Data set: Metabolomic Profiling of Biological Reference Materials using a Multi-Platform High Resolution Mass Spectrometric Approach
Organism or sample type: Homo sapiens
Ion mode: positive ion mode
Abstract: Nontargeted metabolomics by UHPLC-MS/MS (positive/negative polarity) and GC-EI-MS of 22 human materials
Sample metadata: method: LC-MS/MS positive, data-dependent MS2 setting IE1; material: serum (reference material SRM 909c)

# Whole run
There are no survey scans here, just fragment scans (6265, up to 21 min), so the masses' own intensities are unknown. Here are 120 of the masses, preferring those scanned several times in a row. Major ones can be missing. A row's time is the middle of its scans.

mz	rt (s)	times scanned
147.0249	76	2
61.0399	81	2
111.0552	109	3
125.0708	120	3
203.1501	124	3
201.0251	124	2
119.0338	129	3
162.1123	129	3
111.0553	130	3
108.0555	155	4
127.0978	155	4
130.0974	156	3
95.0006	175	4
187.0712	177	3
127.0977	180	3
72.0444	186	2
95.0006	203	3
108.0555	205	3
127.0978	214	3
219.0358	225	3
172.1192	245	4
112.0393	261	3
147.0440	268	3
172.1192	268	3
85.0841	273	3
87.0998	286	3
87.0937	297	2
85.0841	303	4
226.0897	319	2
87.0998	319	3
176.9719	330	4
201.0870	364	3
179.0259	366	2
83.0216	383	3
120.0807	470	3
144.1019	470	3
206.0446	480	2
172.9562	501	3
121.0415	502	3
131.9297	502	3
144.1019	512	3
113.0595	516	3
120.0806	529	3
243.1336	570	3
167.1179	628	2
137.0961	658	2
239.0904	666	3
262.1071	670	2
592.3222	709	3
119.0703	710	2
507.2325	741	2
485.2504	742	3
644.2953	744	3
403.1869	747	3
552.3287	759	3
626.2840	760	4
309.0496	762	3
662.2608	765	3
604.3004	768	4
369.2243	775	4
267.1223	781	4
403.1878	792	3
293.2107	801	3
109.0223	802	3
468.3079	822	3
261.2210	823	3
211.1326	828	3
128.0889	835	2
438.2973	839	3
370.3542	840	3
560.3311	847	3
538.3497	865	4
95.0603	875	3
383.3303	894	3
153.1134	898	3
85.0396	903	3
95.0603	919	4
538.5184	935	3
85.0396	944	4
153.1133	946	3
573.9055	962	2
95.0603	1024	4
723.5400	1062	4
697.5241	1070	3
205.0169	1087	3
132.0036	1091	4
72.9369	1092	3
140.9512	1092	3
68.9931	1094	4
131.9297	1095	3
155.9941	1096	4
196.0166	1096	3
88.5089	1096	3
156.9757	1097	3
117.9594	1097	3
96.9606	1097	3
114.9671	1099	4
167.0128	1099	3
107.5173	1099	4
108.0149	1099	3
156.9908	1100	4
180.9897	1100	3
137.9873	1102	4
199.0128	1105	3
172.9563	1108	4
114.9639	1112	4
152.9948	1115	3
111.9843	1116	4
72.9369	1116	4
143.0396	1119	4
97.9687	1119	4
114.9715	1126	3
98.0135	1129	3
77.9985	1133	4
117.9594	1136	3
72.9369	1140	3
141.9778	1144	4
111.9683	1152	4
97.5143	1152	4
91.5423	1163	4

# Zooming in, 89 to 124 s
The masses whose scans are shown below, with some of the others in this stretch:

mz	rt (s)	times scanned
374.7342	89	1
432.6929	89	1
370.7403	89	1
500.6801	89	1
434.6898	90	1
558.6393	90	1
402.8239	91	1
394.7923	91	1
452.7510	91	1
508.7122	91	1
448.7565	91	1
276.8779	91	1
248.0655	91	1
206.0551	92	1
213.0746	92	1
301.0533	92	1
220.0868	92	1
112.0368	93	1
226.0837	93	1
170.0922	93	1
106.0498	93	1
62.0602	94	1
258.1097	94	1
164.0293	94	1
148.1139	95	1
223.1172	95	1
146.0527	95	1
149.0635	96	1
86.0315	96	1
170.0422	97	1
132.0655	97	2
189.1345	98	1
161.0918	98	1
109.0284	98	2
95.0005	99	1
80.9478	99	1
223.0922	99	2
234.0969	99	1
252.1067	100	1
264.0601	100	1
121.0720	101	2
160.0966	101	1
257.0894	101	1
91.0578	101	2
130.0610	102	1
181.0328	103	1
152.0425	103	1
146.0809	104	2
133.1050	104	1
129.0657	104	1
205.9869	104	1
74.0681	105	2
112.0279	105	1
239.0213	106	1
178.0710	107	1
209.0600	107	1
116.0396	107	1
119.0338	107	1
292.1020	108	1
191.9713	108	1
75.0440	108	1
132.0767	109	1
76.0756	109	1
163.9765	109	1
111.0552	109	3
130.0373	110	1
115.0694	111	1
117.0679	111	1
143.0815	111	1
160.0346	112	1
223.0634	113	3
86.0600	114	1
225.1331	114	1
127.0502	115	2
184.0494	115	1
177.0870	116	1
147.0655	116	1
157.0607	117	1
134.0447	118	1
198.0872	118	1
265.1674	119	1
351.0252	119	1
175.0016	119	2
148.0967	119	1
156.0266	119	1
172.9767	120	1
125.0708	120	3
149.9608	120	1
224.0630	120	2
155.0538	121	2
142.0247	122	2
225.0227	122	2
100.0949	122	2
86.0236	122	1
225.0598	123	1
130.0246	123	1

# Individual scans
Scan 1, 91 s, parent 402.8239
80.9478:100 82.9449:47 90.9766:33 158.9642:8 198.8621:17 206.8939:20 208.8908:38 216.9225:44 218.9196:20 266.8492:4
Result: Likely inorganic or metal-containing ion.

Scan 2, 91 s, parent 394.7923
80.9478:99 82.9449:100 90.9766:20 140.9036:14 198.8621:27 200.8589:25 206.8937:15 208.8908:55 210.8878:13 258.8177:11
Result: Likely inorganic or metal-containing ion.

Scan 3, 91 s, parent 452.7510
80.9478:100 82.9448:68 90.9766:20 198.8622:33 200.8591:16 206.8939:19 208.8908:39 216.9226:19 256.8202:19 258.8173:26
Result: Likely inorganic or metal-containing ion.

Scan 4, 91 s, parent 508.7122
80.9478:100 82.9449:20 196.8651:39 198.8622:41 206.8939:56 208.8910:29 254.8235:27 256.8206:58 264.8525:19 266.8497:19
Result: Likely inorganic or metal-containing ion.

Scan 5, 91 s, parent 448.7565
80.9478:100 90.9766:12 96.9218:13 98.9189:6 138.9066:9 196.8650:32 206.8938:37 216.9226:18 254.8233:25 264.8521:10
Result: Likely inorganic or metal-containing ion.

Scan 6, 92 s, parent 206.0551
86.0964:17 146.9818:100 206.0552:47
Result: [M+Na]+ of C5H14NO4P, probably Phosphocholine, C[N+](C)(C)CCOP(=O)([O-])O. Class: Organic phosphoric acids and derivatives.
Annotated peaks:
m/z 86.0964 C5H12N+
m/z 146.9818 C2H5NaO4P+
m/z 206.0552 C5H14NNaO4P+ precursor
Candidates for C5H14NO4P [M+Na]+, with the chance of each:
Phosphocholine, C[N+](C)(C)CCOP(=O)([O-])O 89%
none of these 11%

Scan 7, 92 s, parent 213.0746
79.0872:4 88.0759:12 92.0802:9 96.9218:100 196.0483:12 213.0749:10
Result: Composition C6H14KN4O2+; not identified further. This ion alone may not settle the call. Some main peaks are unassigned, so the spectrum may be mixed.

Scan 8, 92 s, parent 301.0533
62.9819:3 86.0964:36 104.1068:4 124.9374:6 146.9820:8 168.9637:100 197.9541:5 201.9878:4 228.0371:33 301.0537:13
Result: Likely inorganic or metal-containing ion.

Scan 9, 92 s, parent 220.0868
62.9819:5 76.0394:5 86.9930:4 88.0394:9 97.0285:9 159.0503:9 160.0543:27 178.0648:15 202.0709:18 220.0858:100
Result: By mass alone: 97.0285 C5H5O2+, 88.0394 C3H6NO2+, 76.0394 C2H6NO2+.

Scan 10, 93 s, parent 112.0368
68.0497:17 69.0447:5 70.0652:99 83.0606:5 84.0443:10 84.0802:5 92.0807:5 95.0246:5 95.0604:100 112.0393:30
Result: Composition C3H7NNaO2+; not identified further. This ion alone may not settle the call.

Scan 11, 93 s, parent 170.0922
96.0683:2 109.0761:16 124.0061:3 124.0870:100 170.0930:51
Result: [M+H]+ of C7H11N3O2, probably 1-Methyl-L-histidine, Cn1cnc(CC(N)C(=O)O)c1. Class: Carboxylic acids and derivatives.
Annotated peaks:
m/z 109.0761 C6H9N2+
m/z 124.0870 C6H10N3+
m/z 170.0930 C7H12N3O2+ precursor
Candidates for C7H11N3O2 [M+H]+, with the chance of each:
1-Methyl-L-histidine, Cn1cnc(CC(N)C(=O)O)c1 79%
3-methylhistidine, Cn1cncc1CC(N)C(=O)O 4%
none of these 17%

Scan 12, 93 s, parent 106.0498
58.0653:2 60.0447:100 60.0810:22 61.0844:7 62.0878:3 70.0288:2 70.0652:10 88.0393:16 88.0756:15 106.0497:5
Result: [M+H]+ of C3H7NO3, probably SERINE, NC(CO)C(=O)O. Class: Carboxylic acids and derivatives. A better scan would help confirm this.
Annotated peaks:
m/z 60.0447 C2H6NO+
m/z 88.0393 C3H6NO2+
m/z 106.0497 C3H8NO3+ precursor
Candidates for C3H7NO3 [M+H]+, with the chance of each:
SERINE, NC(CO)C(=O)O 79%
none of these 21%

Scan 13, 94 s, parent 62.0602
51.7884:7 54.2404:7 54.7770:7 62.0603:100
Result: Composition C2H8NO+; not identified further. Possibly formed in the source.

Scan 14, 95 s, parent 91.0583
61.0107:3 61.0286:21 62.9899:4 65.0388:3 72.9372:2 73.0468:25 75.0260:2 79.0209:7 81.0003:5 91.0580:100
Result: Losses from the precursor: H2O to 73.0468.

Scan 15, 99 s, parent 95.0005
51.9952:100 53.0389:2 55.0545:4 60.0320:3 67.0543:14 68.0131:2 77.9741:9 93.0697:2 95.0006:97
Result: [M+H]+ of CH3ClN2O; a weak lead is chlorourea, NC(=O)NCl or something close to it. Class: Carboxylic acids and derivatives.
Annotated peaks:
m/z 77.9741 CHClNO+
m/z 95.0006 CH4ClN2O+ precursor
Candidates for CH3ClN2O [M+H]+, with the chance of each:
chlorourea, NC(=O)NCl 45%
none of these 55%

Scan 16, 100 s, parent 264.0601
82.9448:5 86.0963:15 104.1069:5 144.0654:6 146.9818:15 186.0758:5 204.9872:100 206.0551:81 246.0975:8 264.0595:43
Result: Ion formula probably C7H16NNaO6P+. This ion alone may not settle the call.
Annotated peaks:
m/z 86.0963 C5H12N+
m/z 104.1069 C5H14NO+
m/z 144.0654 C6H10NO3+
m/z 146.9818 C2H5NaO4P+
m/z 204.9872 C4H7NaO6P+
m/z 206.0551 C5H14NNaO4P+
m/z 264.0595 C7H16NNaO6P+ precursor

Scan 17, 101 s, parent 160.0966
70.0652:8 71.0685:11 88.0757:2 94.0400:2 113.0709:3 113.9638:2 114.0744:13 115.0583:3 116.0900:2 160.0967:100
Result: Ion formula probably C7H14NO3+.

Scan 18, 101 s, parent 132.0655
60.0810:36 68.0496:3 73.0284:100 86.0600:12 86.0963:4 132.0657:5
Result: [M+H]+ of C5H9NO3, probably 4-hydroxyproline, O=C(O)C1CC(O)CN1. Class: Carboxylic acids and derivatives.
Annotated peaks:
m/z 60.0810 C3H10N+
m/z 73.0284 C3H5O2+
m/z 86.0600 C4H8NO+
m/z 132.0657 C5H10NO3+ precursor
Candidates for C5H9NO3 [M+H]+, with the chance of each:
4-hydroxyproline, O=C(O)C1CC(O)CN1 79%
5-aminolevulinic acid, NCC(=O)CCC(=O)O 3%
none of these 18%

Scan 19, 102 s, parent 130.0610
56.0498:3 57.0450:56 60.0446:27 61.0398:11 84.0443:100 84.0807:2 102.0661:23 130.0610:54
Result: C4H8N3O2+; most likely C4H7N3O2 as [M+H]+. No structure assigned.
Annotated peaks:
m/z 57.0450 C2H5N2+
m/z 60.0446 C2H6NO+
m/z 102.0661 C3H8N3O+
m/z 130.0610 C4H8N3O2+ precursor
Candidates for C4H7N3O2 [M+H]+, with the chance of each:
2-amino-1-methylimidazole-4,5-diol, Cn1c(N)nc(O)c1O 50%
5-hydroxy-2-methyliminoimidazolidin-4-one, CN=C1NC(=O)C(O)N1 4%
none of these 46%

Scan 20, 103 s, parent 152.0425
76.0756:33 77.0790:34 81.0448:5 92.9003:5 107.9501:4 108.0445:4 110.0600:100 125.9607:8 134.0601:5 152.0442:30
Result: Elutes with scan 19, and the two masses fit one molecule, C4H7N3O2, as [M+H]+ there and [M+Na]+ here. The ion is then C4H7N3NaO2+.

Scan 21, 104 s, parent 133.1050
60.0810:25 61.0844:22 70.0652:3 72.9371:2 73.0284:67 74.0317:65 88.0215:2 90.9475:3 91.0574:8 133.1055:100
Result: Composition C6H14NO2+; not identified further. What was isolated is the M+1 isotope of that ion.

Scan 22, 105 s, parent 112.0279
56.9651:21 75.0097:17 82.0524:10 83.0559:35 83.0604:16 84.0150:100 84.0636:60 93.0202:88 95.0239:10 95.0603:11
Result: By mass alone: 95.0239 C4H3N2O+.

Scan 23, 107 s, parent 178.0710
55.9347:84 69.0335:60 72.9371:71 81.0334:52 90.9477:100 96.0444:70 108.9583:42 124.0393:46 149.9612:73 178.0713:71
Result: C6H12NO5+; most likely C6H11NO5 as [M+H]+. No structure assigned. Some main peaks are unassigned, so the spectrum may be mixed.

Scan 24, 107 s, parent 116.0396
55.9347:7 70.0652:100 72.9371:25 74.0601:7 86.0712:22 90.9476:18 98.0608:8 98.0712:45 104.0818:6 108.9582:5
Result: By mass alone: 70.0652 C4H8N+. Often a marker: 70.0652 (proline immonium); isomers are possible.

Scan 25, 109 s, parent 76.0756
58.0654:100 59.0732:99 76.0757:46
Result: Likely Trimethylamine N-oxide, C[N+](C)(C)[O-] or a close isomer (C3H9NO, [M+H]+). Class: Organonitrogen compounds.
Annotated peaks:
m/z 58.0654 C3H8N+
m/z 76.0757 C3H10NO+ precursor
Candidates for C3H9NO [M+H]+, with the chance of each:
Trimethylamine N-oxide, C[N+](C)(C)[O-] 38%
none of these 62%

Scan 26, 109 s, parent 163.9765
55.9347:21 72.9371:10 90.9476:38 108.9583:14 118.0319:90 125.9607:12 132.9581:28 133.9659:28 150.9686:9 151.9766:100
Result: Likely inorganic or metal-containing ion.

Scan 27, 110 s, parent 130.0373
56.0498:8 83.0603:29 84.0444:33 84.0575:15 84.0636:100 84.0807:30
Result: By mass alone: 84.0444 C4H6NO+, 56.0498 C3H6N+. Often a marker: 84.0444 (glutamate or glutamine fragment); isomers are possible.

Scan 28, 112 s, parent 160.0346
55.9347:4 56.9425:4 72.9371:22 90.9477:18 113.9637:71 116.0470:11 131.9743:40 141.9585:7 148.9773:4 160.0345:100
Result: Likely inorganic or metal-containing ion.

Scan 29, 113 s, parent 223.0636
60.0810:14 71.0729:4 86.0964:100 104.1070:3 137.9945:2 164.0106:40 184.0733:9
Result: Unassigned.

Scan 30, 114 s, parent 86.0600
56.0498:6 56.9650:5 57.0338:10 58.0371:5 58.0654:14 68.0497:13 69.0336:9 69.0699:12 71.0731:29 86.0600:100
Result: C4H8NO+; most likely C4H7NO as [M+H]+. No structure assigned.
Annotated peaks:
m/z 56.0498 C3H6N+
m/z 57.0338 C3H5O+
m/z 58.0654 C3H8N+
m/z 68.0497 C4H6N+
m/z 69.0336 C4H5O+
m/z 86.0600 C4H8NO+ precursor

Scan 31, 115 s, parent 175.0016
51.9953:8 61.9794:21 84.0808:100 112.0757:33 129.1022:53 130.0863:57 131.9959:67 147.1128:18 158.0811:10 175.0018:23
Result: Losses from the precursor: HNCO to 131.9959.

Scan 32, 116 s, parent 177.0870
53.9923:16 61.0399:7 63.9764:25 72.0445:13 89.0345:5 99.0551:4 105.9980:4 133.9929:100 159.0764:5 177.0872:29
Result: Composition C6H13N2O4+; not identified further. A better scan would help confirm this. Some main peaks are unassigned, so the spectrum may be mixed.

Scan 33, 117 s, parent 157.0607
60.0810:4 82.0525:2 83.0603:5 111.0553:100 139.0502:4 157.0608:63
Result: [M+H]+ of C6H8N2O3, probably O=C(O)C(O)Cc1c[nH]cn1.
Annotated peaks:
m/z 83.0603 C4H7N2+
m/z 111.0553 C5H7N2O+
m/z 139.0502 C6H7N2O2+
m/z 157.0608 C6H9N2O3+ precursor
Candidates for C6H8N2O3 [M+H]+, with the chance of each:
O=C(O)C(O)Cc1c[nH]cn1 76%
none of these 24%

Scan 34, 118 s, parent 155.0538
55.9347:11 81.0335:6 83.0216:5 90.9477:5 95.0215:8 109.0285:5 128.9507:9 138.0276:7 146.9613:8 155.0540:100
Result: Composition C3H8N4NaO2+; not identified further.

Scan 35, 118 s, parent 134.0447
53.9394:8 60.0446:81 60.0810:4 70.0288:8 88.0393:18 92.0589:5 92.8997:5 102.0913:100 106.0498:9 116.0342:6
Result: C4H8NO4+; most likely C4H7NO4 as [M+H]+. No structure assigned.

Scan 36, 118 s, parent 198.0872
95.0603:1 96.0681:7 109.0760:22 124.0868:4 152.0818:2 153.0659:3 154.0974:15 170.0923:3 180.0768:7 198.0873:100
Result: [M+H]+ of C8H11N3O3, probably 2-formamido-3-(3-methylimidazol-4-yl)propanoic acid, Cn1cncc1CC(NC=O)C(=O)O. Class: Carboxylic acids and derivatives.
Annotated peaks:
m/z 109.0760 C6H9N2+
m/z 124.0868 C6H10N3+
m/z 152.0818 C7H10N3O+
m/z 153.0659 C7H9N2O2+
m/z 154.0974 C7H12N3O+
m/z 170.0923 C7H12N3O2+
m/z 180.0768 C8H10N3O2+
m/z 198.0873 C8H12N3O3+ precursor
Candidates for C8H11N3O3 [M+H]+, with the chance of each:
2-formamido-3-(3-methylimidazol-4-yl)propanoic acid, Cn1cncc1CC(NC=O)C(=O)O 72%
none of these 28%

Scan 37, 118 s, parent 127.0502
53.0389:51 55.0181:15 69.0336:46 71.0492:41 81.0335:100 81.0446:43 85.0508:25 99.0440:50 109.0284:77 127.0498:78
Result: Composition C5H7N2O2+; not identified further.

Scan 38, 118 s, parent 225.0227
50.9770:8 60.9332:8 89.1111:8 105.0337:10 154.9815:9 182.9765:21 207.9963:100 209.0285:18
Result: Losses from the precursor: NH3 to 207.9963, C3H6 to 182.9765. Tentative formulas, best first: C5H6N4NaO5+ 0.52. The first would be C5H6N4O5 as [M+Na]+.

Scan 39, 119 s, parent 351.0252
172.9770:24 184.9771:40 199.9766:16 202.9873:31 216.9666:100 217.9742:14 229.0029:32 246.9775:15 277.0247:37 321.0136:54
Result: Likely inorganic or metal-containing ion.

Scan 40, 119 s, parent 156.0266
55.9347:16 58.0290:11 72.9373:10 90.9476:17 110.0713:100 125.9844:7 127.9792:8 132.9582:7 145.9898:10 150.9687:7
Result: Elutes with scan 35, and the two masses fit one molecule, C4H7NO4, as [M+H]+ there and [M+Na]+ here. The ion is then C4H7NNaO4+.

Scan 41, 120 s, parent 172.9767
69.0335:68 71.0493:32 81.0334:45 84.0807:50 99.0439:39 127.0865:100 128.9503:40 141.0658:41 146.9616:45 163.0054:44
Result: No annotation.

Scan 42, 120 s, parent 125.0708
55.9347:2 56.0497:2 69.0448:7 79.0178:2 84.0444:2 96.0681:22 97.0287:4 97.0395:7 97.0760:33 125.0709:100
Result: C6H9N2O+; most likely C6H8N2O as [M+H]+. No structure assigned.
Annotated peaks:
m/z 56.0497 C3H6N+
m/z 69.0448 C3H5N2+
m/z 79.0178 C5H3O+
m/z 84.0444 C4H6NO+
m/z 97.0395 C4H5N2O+
m/z 97.0760 C5H9N2+
m/z 125.0709 C6H9N2O+ precursor
Candidates for C6H8N2O [M+H]+, with the chance of each:
2-(3-methylimidazol-4-yl)acetaldehyde, Cn1cncc1CC=O 7%
Cn1cnc(CC=O)c1 3%
none of these 90%

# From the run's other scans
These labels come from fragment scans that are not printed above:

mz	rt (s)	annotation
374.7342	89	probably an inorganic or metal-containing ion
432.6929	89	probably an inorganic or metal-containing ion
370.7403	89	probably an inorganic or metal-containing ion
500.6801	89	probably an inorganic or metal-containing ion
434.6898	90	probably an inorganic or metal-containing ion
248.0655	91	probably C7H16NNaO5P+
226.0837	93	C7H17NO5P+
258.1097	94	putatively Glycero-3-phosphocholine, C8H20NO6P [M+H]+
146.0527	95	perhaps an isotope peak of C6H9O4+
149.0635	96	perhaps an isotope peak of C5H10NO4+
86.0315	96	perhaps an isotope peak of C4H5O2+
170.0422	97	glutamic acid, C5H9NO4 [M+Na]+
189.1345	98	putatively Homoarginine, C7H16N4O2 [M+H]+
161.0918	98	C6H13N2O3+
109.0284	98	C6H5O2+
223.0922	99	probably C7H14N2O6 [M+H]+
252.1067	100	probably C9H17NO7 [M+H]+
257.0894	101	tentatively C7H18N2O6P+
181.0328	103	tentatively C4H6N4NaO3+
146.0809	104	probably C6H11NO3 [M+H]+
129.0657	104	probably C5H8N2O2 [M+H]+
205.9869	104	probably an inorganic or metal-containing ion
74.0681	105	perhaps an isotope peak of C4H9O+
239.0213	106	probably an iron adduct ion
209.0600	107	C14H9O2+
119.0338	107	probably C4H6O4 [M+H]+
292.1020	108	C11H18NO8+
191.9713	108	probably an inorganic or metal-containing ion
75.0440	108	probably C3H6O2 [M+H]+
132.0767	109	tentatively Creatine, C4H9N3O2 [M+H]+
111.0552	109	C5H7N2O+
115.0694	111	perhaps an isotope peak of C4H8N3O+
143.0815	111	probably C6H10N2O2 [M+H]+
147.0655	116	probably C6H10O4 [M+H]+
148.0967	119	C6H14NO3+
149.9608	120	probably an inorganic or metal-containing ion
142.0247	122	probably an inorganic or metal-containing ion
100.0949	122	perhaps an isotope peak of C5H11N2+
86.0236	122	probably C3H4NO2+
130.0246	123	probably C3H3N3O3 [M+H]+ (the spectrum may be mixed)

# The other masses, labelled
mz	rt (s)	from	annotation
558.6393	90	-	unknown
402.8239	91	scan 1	probably an inorganic or metal-containing ion
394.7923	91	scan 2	probably an inorganic or metal-containing ion
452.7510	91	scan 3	probably an inorganic or metal-containing ion
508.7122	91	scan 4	probably an inorganic or metal-containing ion
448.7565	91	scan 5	probably an inorganic or metal-containing ion
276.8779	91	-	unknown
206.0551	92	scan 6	likely Phosphocholine, C5H14NO4P [M+Na]+
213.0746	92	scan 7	probably C6H14KN4O2+ (the spectrum may be mixed)
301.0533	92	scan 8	probably an inorganic or metal-containing ion
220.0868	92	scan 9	unknown
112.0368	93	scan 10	probably C3H7NNaO2+
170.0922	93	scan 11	likely 1-Methyl-L-histidine, C7H11N3O2 [M+H]+
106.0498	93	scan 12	likely SERINE, C3H7NO3 [M+H]+
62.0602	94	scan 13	probably C2H8NO+
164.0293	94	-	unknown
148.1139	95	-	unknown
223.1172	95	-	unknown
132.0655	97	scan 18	likely 4-hydroxyproline, C5H9NO3 [M+H]+
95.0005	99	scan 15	tentatively chlorourea or an isomer, CH3ClN2O [M+H]+
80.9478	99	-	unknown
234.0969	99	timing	probably [M+H-H2O]+ of the molecule that gives 252.1067 (C9H17NO7)
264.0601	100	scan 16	tentatively C7H16NNaO6P+
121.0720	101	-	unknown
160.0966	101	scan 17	tentatively C7H14NO3+
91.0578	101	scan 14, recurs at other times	unknown (perhaps background, or a peak's tail)
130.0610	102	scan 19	probably C4H7N3O2 [M+H]+
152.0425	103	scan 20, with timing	probably [M+Na]+ of the molecule that gives 130.0610 (C4H7N3O2)
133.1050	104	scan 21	perhaps an isotope peak of C6H14NO2+
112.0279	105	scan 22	unknown
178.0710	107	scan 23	probably C6H11NO5 [M+H]+ (the spectrum may be mixed)
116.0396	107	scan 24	unknown
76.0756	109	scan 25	likely Trimethylamine N-oxide or an isomer, C3H9NO [M+H]+
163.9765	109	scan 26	probably an inorganic or metal-containing ion
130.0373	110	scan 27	unknown
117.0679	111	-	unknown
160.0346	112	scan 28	probably an inorganic or metal-containing ion
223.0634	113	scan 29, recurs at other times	unknown (perhaps background, or a peak's tail)
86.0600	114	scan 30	probably C4H7NO [M+H]+
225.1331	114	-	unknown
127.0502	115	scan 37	probably C5H7N2O2+
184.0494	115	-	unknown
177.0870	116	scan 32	probably C6H13N2O4+ (the spectrum may be mixed)
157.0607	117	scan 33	likely O=C(O)C(O)Cc1c[nH]cn1, C6H8N2O3 [M+H]+
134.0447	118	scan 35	probably C4H7NO4 [M+H]+
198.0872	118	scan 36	likely 2-formamido-3-(3-methylimidazol-4-yl)propanoic acid, C8H11N3O3 [M+H]+
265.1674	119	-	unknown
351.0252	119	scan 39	probably an inorganic or metal-containing ion
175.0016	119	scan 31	unknown
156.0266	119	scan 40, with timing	probably [M+Na]+ of the molecule that gives 134.0447 (C4H7NO4)
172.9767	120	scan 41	unknown
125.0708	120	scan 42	probably C6H8N2O [M+H]+
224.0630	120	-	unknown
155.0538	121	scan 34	probably C3H8N4NaO2+
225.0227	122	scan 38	unknown
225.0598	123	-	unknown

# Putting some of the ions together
- At 100 s, 2 masses probably come from one molecule, C9H17NO7: 252.1067 [M+H]+ and 234.0969 [M+H-H2O]+.
- At 102 s, 2 masses probably come from one molecule, C4H7N3O2: 130.0610 [M+H]+ and 152.0425 [M+Na]+.
- At 118 s, 2 masses probably come from one molecule, C4H7NO4: 134.0447 [M+H]+ and 156.0266 [M+Na]+.